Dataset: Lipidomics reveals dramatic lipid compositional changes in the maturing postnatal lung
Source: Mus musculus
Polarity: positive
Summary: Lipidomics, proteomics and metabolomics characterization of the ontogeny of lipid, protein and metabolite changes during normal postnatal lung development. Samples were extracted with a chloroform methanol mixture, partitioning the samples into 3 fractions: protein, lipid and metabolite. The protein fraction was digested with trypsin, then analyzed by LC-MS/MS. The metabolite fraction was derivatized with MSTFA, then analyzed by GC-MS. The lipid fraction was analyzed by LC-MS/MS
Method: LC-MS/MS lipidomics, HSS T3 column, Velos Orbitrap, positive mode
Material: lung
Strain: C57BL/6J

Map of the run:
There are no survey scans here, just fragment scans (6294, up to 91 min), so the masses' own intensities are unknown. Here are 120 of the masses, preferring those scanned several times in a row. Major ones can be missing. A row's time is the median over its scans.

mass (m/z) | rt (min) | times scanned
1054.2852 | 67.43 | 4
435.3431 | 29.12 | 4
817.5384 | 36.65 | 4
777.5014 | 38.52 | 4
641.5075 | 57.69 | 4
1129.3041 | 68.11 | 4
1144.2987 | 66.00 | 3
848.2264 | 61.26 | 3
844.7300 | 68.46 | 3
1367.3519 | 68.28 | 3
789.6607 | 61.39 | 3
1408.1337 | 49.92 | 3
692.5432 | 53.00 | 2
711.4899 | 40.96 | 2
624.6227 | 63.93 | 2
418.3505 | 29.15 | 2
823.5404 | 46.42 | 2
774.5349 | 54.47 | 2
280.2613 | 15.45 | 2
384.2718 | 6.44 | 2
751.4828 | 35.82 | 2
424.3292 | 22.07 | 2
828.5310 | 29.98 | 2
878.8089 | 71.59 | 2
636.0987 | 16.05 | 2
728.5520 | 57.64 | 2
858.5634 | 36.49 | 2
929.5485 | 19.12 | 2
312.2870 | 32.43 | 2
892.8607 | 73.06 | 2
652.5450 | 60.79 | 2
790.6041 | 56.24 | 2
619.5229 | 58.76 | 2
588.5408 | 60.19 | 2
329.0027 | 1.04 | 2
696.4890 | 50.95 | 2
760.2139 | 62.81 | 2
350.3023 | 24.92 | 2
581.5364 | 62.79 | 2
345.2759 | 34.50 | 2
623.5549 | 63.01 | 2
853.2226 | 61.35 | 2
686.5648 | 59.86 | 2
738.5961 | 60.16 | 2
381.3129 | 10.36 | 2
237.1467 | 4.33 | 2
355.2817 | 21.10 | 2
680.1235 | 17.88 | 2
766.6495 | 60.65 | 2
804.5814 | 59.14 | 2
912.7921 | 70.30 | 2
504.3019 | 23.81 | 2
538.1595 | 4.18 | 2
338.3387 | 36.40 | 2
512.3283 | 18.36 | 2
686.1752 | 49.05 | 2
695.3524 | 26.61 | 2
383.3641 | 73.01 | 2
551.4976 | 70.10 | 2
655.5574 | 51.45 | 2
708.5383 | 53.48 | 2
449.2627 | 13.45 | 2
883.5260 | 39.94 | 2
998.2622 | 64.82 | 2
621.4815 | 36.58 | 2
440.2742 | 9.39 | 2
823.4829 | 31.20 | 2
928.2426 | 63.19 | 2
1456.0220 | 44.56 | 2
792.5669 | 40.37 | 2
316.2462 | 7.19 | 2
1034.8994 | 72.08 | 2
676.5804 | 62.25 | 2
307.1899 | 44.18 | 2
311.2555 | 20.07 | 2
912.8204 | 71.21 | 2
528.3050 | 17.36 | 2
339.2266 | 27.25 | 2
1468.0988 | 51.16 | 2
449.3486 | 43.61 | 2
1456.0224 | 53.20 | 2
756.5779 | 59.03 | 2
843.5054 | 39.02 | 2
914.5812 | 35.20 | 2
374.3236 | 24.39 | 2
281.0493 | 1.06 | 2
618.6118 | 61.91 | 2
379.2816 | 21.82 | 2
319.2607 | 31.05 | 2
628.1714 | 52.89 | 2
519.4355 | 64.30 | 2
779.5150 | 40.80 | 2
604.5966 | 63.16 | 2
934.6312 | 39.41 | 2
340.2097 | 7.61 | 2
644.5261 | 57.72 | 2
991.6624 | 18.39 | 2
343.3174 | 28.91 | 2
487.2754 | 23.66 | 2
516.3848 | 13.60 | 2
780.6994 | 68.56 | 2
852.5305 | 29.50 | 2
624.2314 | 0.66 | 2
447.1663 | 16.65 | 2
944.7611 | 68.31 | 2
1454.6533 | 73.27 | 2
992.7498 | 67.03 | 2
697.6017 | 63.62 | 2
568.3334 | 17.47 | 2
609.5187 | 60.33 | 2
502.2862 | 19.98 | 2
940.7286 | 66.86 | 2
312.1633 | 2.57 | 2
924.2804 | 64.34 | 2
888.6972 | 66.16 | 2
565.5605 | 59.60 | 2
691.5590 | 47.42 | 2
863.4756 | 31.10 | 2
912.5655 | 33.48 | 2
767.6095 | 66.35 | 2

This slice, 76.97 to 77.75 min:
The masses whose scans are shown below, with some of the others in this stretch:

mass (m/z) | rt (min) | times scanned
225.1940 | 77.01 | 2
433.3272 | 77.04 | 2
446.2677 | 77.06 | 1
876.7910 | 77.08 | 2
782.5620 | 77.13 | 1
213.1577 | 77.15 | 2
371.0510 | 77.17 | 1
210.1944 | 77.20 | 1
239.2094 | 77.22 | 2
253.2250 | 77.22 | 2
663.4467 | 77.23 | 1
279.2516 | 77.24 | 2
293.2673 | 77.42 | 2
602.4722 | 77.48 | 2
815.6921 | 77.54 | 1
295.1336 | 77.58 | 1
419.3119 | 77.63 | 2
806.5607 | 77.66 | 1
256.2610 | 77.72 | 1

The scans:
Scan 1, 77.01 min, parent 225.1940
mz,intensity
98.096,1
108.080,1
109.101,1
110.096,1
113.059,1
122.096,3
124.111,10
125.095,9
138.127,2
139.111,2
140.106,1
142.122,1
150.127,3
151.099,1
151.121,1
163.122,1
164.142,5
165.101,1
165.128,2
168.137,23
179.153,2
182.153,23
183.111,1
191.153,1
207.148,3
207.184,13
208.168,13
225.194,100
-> C13H25N2O+; most likely C13H24N2O as [M+H]+. No structure assigned. (p = 0.79).
Annotated peaks: 110.096 = C7H12N+ | 122.096 = C8H12N+ | 124.111 = C8H14N+ | 125.095 = C8H13O+ | 138.127 = C9H16N+ (loss of C4H9NO) | 139.111 = C9H15O+ (loss of C4H10N2) | 142.122 = C8H16NO+ (loss of C5H9N) | 150.127 = C10H16N+ (loss of C3H9NO) | 151.121 = C9H15N2+ (loss of C4H10O) | 164.142 = C11H18N+ (loss of C2H7NO) | 168.137 = C10H18NO+ (loss of C3H7N) | 179.153 = C11H19N2+ (loss of C2H6O) | 182.153 = C11H20NO+ (loss of C2H5N) | 207.184 = C13H23N2+ (loss of H2O) | 208.168 = C13H22NO+ (loss of NH3) | 225.194 = C13H25N2O+ precursor

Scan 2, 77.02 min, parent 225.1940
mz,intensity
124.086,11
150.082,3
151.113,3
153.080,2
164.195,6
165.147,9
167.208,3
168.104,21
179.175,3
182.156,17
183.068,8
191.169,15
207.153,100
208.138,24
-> The ion is C13H25N2O+. This scan alone may not settle the call. Some main peaks are unassigned, so the spectrum may be mixed.

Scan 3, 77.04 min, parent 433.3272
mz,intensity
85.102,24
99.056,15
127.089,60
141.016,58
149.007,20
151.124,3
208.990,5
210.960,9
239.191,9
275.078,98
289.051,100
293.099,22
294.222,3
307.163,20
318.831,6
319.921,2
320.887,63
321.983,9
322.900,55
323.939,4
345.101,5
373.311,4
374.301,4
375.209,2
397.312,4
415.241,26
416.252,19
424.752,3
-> Best ion formula, uncertain: C27H45O4+. This scan alone may not settle the call. Some main peaks are unassigned, so the spectrum may be mixed.

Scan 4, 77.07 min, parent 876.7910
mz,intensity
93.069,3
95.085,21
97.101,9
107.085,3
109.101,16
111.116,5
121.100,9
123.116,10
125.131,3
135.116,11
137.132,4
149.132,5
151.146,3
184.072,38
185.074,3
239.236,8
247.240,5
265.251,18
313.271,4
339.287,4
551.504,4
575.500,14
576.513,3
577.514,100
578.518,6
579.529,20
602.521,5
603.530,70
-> Level 3: TG 52:2 | C55H102O6 | [M+NH4]+.
Annotated peaks: 95.085 = C7H11+ | 97.101 = C7H13+ | 109.101 = C8H13+ | 111.116 = C8H15+ | 121.100 = C9H13+ | 123.116 = C9H15+ | 135.116 = C10H15+ | 137.132 = C10H17+ | 149.132 = C11H17+ | 239.236 = C16H31O+ | 247.240 = C18H31+ | 265.251 = C18H33O+ | 575.500 = C37H67O4+ | 577.514 = C37H69O4+ | 579.529 = C37H71O4+ | 603.530 = C39H71O4+

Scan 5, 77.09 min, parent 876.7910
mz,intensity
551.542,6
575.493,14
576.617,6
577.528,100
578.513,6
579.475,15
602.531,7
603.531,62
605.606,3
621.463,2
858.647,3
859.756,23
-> The ion is C55H106NO6+.

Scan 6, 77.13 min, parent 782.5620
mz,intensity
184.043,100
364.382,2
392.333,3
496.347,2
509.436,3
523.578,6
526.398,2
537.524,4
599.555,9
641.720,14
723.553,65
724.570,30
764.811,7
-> Likely the lipid PC 36:4 (C44H80NO8P, [M+H]+). (p = 0.76).
Annotated peaks: 523.578 = C36H75O+ | 599.555 = C37H75O5+ | 723.553 = C42H78NO6P+•

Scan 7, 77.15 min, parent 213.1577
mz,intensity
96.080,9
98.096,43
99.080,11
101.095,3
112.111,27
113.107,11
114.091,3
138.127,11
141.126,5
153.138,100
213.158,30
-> The ion is C11H21N2O2+. (p = 0.99).
Annotated peaks: 96.080 = C6H10N+ | 98.096 = C6H12N+ | 99.080 = C6H11O+ | 112.111 = C7H14N+ | 113.107 = C6H13N2+ | 138.127 = C9H16N+ (loss of C2H5NO2) | 141.126 = C9H17O+ (loss of C2H4N2O) | 153.138 = C9H17N2+ (loss of C2H4O2) | 213.158 = C11H21N2O2+ precursor

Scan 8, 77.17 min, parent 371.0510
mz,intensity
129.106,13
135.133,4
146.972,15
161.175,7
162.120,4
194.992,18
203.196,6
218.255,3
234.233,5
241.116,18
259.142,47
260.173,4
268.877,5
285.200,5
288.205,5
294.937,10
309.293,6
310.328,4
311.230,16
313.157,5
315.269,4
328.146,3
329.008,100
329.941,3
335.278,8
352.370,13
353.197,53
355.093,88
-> Likely metal adduct ion. This scan alone may not settle the call. (p = 0.76)

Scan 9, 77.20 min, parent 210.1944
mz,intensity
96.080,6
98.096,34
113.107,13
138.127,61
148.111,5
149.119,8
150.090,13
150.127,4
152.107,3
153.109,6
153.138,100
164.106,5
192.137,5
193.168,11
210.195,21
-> C12H24N3+; most likely C12H23N3 as [M+H]+. No structure assigned. (p = 0.85).
Annotated peaks: 96.080 = C6H10N+ | 98.096 = C6H12N+ | 113.107 = C6H13N2+ (loss of C6H11N) | 138.127 = C9H16N+ (loss of C3H8N2) | 153.138 = C9H17N2+ (loss of C3H7N) | 193.168 = C12H21N2+ (loss of NH3) | 210.195 = C12H24N3+ precursor

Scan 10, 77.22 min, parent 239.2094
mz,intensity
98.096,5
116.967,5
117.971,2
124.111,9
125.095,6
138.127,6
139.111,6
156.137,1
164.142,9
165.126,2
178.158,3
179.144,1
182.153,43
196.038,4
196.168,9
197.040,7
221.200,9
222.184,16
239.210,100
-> C14H27N2O+; most likely C14H26N2O as [M+H]+. No structure assigned. (p = 0.72).
Annotated peaks: 98.096 = C6H12N+ | 124.111 = C8H14N+ | 125.095 = C8H13O+ | 138.127 = C9H16N+ | 139.111 = C9H15O+ | 164.142 = C11H18N+ (loss of C3H9NO) | 178.158 = C12H20N+ (loss of C2H7NO) | 182.153 = C11H20NO+ (loss of C3H7N) | 196.168 = C12H22NO+ (loss of C2H5N) | 221.200 = C14H25N2+ (loss of H2O) | 222.184 = C14H24NO+ (loss of NH3) | 239.210 = C14H27N2O+ precursor

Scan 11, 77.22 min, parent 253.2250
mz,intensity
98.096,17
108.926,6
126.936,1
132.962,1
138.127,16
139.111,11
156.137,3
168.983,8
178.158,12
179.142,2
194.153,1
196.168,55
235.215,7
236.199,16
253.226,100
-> The ion is C15H29N2O+. (p = 0.99).
Annotated peaks: 98.096 = C6H12N+ | 138.127 = C9H16N+ | 139.111 = C9H15O+ | 156.137 = C9H18NO+ (loss of C6H11N) | 178.158 = C12H20N+ (loss of C3H9NO) | 179.142 = C12H19O+ (loss of C3H10N2) | 196.168 = C12H22NO+ (loss of C3H7N) | 235.215 = C15H27N2+ (loss of H2O) | 236.199 = C15H26NO+ (loss of NH3) | 253.226 = C15H29N2O+ precursor

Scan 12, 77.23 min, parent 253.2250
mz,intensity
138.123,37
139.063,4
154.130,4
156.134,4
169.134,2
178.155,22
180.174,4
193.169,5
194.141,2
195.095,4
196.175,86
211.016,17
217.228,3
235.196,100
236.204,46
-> The ion is C15H29N2O+. This scan alone may not settle the call. Some main peaks are unassigned, so the spectrum may be mixed.

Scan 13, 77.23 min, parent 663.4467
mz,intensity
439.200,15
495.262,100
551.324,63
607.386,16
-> Likely Tris(2,4-di-tert-butylphenyl)phosphate, CC(C)(C)c1ccc(OP(=O)(Oc2ccc(C(C)(C)C)cc2C(C)(C)C)Oc2ccc(C(C)(C)C)cc2C(C)(C)C)c(C(C)(C)C)c1 or a close isomer (C42H63O4P, [M+H]+). (p = 0.75). Class: Organic phosphoric acids and derivatives.
Ranked candidates for C42H63O4P [M+H]+: Tris(2,4-di-tert-butylphenyl)phosphate, CC(C)(C)c1ccc(OP(=O)(Oc2ccc(C(C)(C)C)cc2C(C)(C)C)Oc2ccc(C(C)(C)C)cc2C(C)(C)C)c(C(C)(C)C)c1, p=40% | tris(3,5-ditert-butylphenyl) phosphate, CC(C)(C)c1cc(OP(=O)(Oc2cc(C(C)(C)C)cc(C(C)(C)C)c2)Oc2cc(C(C)(C)C)cc(C(C)(C)C)c2)cc(C(C)(C)C)c1, p=4% | not listed, p=56%
Annotated peaks: 439.200 = C26H32O4P+ | 495.262 = C30H40O4P+ | 551.324 = C34H48O4P+ | 607.386 = C38H56O4P+ (loss of C4H8)

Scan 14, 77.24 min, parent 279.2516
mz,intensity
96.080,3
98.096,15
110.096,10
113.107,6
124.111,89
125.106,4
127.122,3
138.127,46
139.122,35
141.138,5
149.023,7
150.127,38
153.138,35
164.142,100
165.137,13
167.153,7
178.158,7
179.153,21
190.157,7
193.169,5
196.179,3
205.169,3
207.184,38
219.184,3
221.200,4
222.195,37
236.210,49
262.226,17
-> C16H31N4+; most likely C16H30N4 as [M+H]+. No structure assigned. (p = 0.74).
Annotated peaks: 98.096 = C6H12N+ | 110.096 = C7H12N+ | 113.107 = C6H13N2+ | 124.111 = C8H14N+ | 138.127 = C9H16N+ | 139.122 = C8H15N2+ | 141.138 = C8H17N2+ | 150.127 = C10H16N+ | 153.138 = C9H17N2+ | 164.142 = C11H18N+ | 165.137 = C10H17N2+ | 167.153 = C10H19N2+ | 178.158 = C12H20N+ | 179.153 = C11H19N2+ | 190.157 = C13H20N+ (loss of C3H11N3) | 193.169 = C12H21N2+ (loss of C4H10N2) | 207.184 = C13H23N2+ (loss of C3H8N2) | 221.200 = C14H25N2+ (loss of C2H6N2) | 222.195 = C13H24N3+ (loss of C3H7N) | 236.210 = C14H26N3+ (loss of C2H5N) | 262.226 = C16H28N3+ (loss of NH3)

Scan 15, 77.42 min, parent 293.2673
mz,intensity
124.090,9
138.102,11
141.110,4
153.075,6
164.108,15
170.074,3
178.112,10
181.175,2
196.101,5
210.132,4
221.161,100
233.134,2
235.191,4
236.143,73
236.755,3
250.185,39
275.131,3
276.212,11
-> The ion is C17H33N4+. This scan alone may not settle the call. Some main peaks are unassigned, so the spectrum may be mixed.

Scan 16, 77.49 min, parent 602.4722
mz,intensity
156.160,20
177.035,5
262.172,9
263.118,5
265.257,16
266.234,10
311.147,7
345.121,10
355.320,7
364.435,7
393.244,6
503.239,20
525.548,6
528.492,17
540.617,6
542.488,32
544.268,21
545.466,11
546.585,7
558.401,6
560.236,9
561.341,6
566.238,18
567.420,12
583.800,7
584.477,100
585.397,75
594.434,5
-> Best ion formula, uncertain: C37H64NO5+. This scan alone may not settle the call. Some main peaks are unassigned, so the spectrum may be mixed.

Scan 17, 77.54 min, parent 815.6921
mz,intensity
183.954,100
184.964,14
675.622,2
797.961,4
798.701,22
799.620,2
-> Best ion formula, uncertain: C47H96N2O6P+.

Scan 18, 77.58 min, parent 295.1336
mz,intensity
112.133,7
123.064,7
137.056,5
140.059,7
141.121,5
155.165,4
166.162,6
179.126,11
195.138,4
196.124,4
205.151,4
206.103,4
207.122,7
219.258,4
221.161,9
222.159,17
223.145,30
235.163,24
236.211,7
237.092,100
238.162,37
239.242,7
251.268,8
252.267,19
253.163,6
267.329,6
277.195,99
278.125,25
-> Likely siloxane background ion. This scan alone may not settle the call. (p = 0.93)

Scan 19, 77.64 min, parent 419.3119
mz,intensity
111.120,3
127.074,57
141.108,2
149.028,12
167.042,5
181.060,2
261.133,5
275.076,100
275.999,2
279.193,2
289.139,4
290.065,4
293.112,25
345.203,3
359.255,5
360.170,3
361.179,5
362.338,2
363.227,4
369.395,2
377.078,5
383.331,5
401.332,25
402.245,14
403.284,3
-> Best ion formula, uncertain: C26H43O4+. Some main peaks are unassigned, so the spectrum may be mixed.

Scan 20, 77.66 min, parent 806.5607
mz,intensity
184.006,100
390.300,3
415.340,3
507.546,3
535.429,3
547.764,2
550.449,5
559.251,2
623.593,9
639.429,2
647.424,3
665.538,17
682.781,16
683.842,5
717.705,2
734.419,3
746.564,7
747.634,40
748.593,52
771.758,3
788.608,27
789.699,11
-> Best ion formula, uncertain: C46H81NO8P+. This scan alone may not settle the call.

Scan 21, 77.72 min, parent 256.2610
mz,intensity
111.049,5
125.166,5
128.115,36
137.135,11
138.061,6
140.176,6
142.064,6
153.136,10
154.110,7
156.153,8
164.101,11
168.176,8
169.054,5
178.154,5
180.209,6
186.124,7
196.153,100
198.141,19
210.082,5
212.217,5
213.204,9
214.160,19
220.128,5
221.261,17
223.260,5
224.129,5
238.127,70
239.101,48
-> Best ion formula, uncertain: C16H34NO+. Some main peaks are unassigned, so the spectrum may be mixed.

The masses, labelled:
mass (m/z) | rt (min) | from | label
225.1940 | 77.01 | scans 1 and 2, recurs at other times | probably C13H24N2O [M+H]+ (perhaps background, or a peak's tail)
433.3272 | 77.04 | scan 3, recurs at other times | tentatively C27H45O4+ (the spectrum may be mixed) (perhaps background, or a peak's tail)
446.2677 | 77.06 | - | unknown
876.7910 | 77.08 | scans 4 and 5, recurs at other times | TG 52:2, C55H102O6 [M+NH4]+ (perhaps background, or a peak's tail)
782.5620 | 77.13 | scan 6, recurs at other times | likely PC 36:4, C44H80NO8P [M+H]+ (perhaps background, or a peak's tail)
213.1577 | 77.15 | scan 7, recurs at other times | C11H21N2O2+ (perhaps background, or a peak's tail)
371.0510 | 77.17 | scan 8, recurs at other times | probably a metal adduct ion (perhaps background, or a peak's tail)
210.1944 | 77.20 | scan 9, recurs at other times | probably C12H23N3 [M+H]+ (perhaps background, or a peak's tail)
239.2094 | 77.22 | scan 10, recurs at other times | probably C14H26N2O [M+H]+ (perhaps background, or a peak's tail)
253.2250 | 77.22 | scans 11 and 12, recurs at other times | C15H29N2O+ (perhaps background, or a peak's tail)
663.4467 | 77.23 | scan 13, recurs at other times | likely Tris(2,4-di-tert-butylphenyl)phosphate or an isomer, C42H63O4P [M+H]+, usually a lab contaminant (perhaps background, or a peak's tail)
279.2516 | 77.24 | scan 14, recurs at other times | probably C16H30N4 [M+H]+ (perhaps background, or a peak's tail)
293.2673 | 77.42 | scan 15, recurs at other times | probably C17H33N4+ (the spectrum may be mixed) (perhaps background, or a peak's tail)
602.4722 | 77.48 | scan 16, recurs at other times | tentatively C37H64NO5+ (the spectrum may be mixed) (perhaps background, or a peak's tail)
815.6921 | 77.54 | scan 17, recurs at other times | tentatively C47H96N2O6P+ (perhaps background, or a peak's tail)
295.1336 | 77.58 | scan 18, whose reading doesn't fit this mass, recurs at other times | unknown (perhaps background, or a peak's tail)
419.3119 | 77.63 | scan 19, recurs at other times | tentatively C26H43O4+ (the spectrum may be mixed) (perhaps background, or a peak's tail)
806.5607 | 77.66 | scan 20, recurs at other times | tentatively C46H81NO8P+ (perhaps background, or a peak's tail)
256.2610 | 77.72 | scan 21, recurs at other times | tentatively C16H34NO+ (the spectrum may be mixed) (perhaps background, or a peak's tail)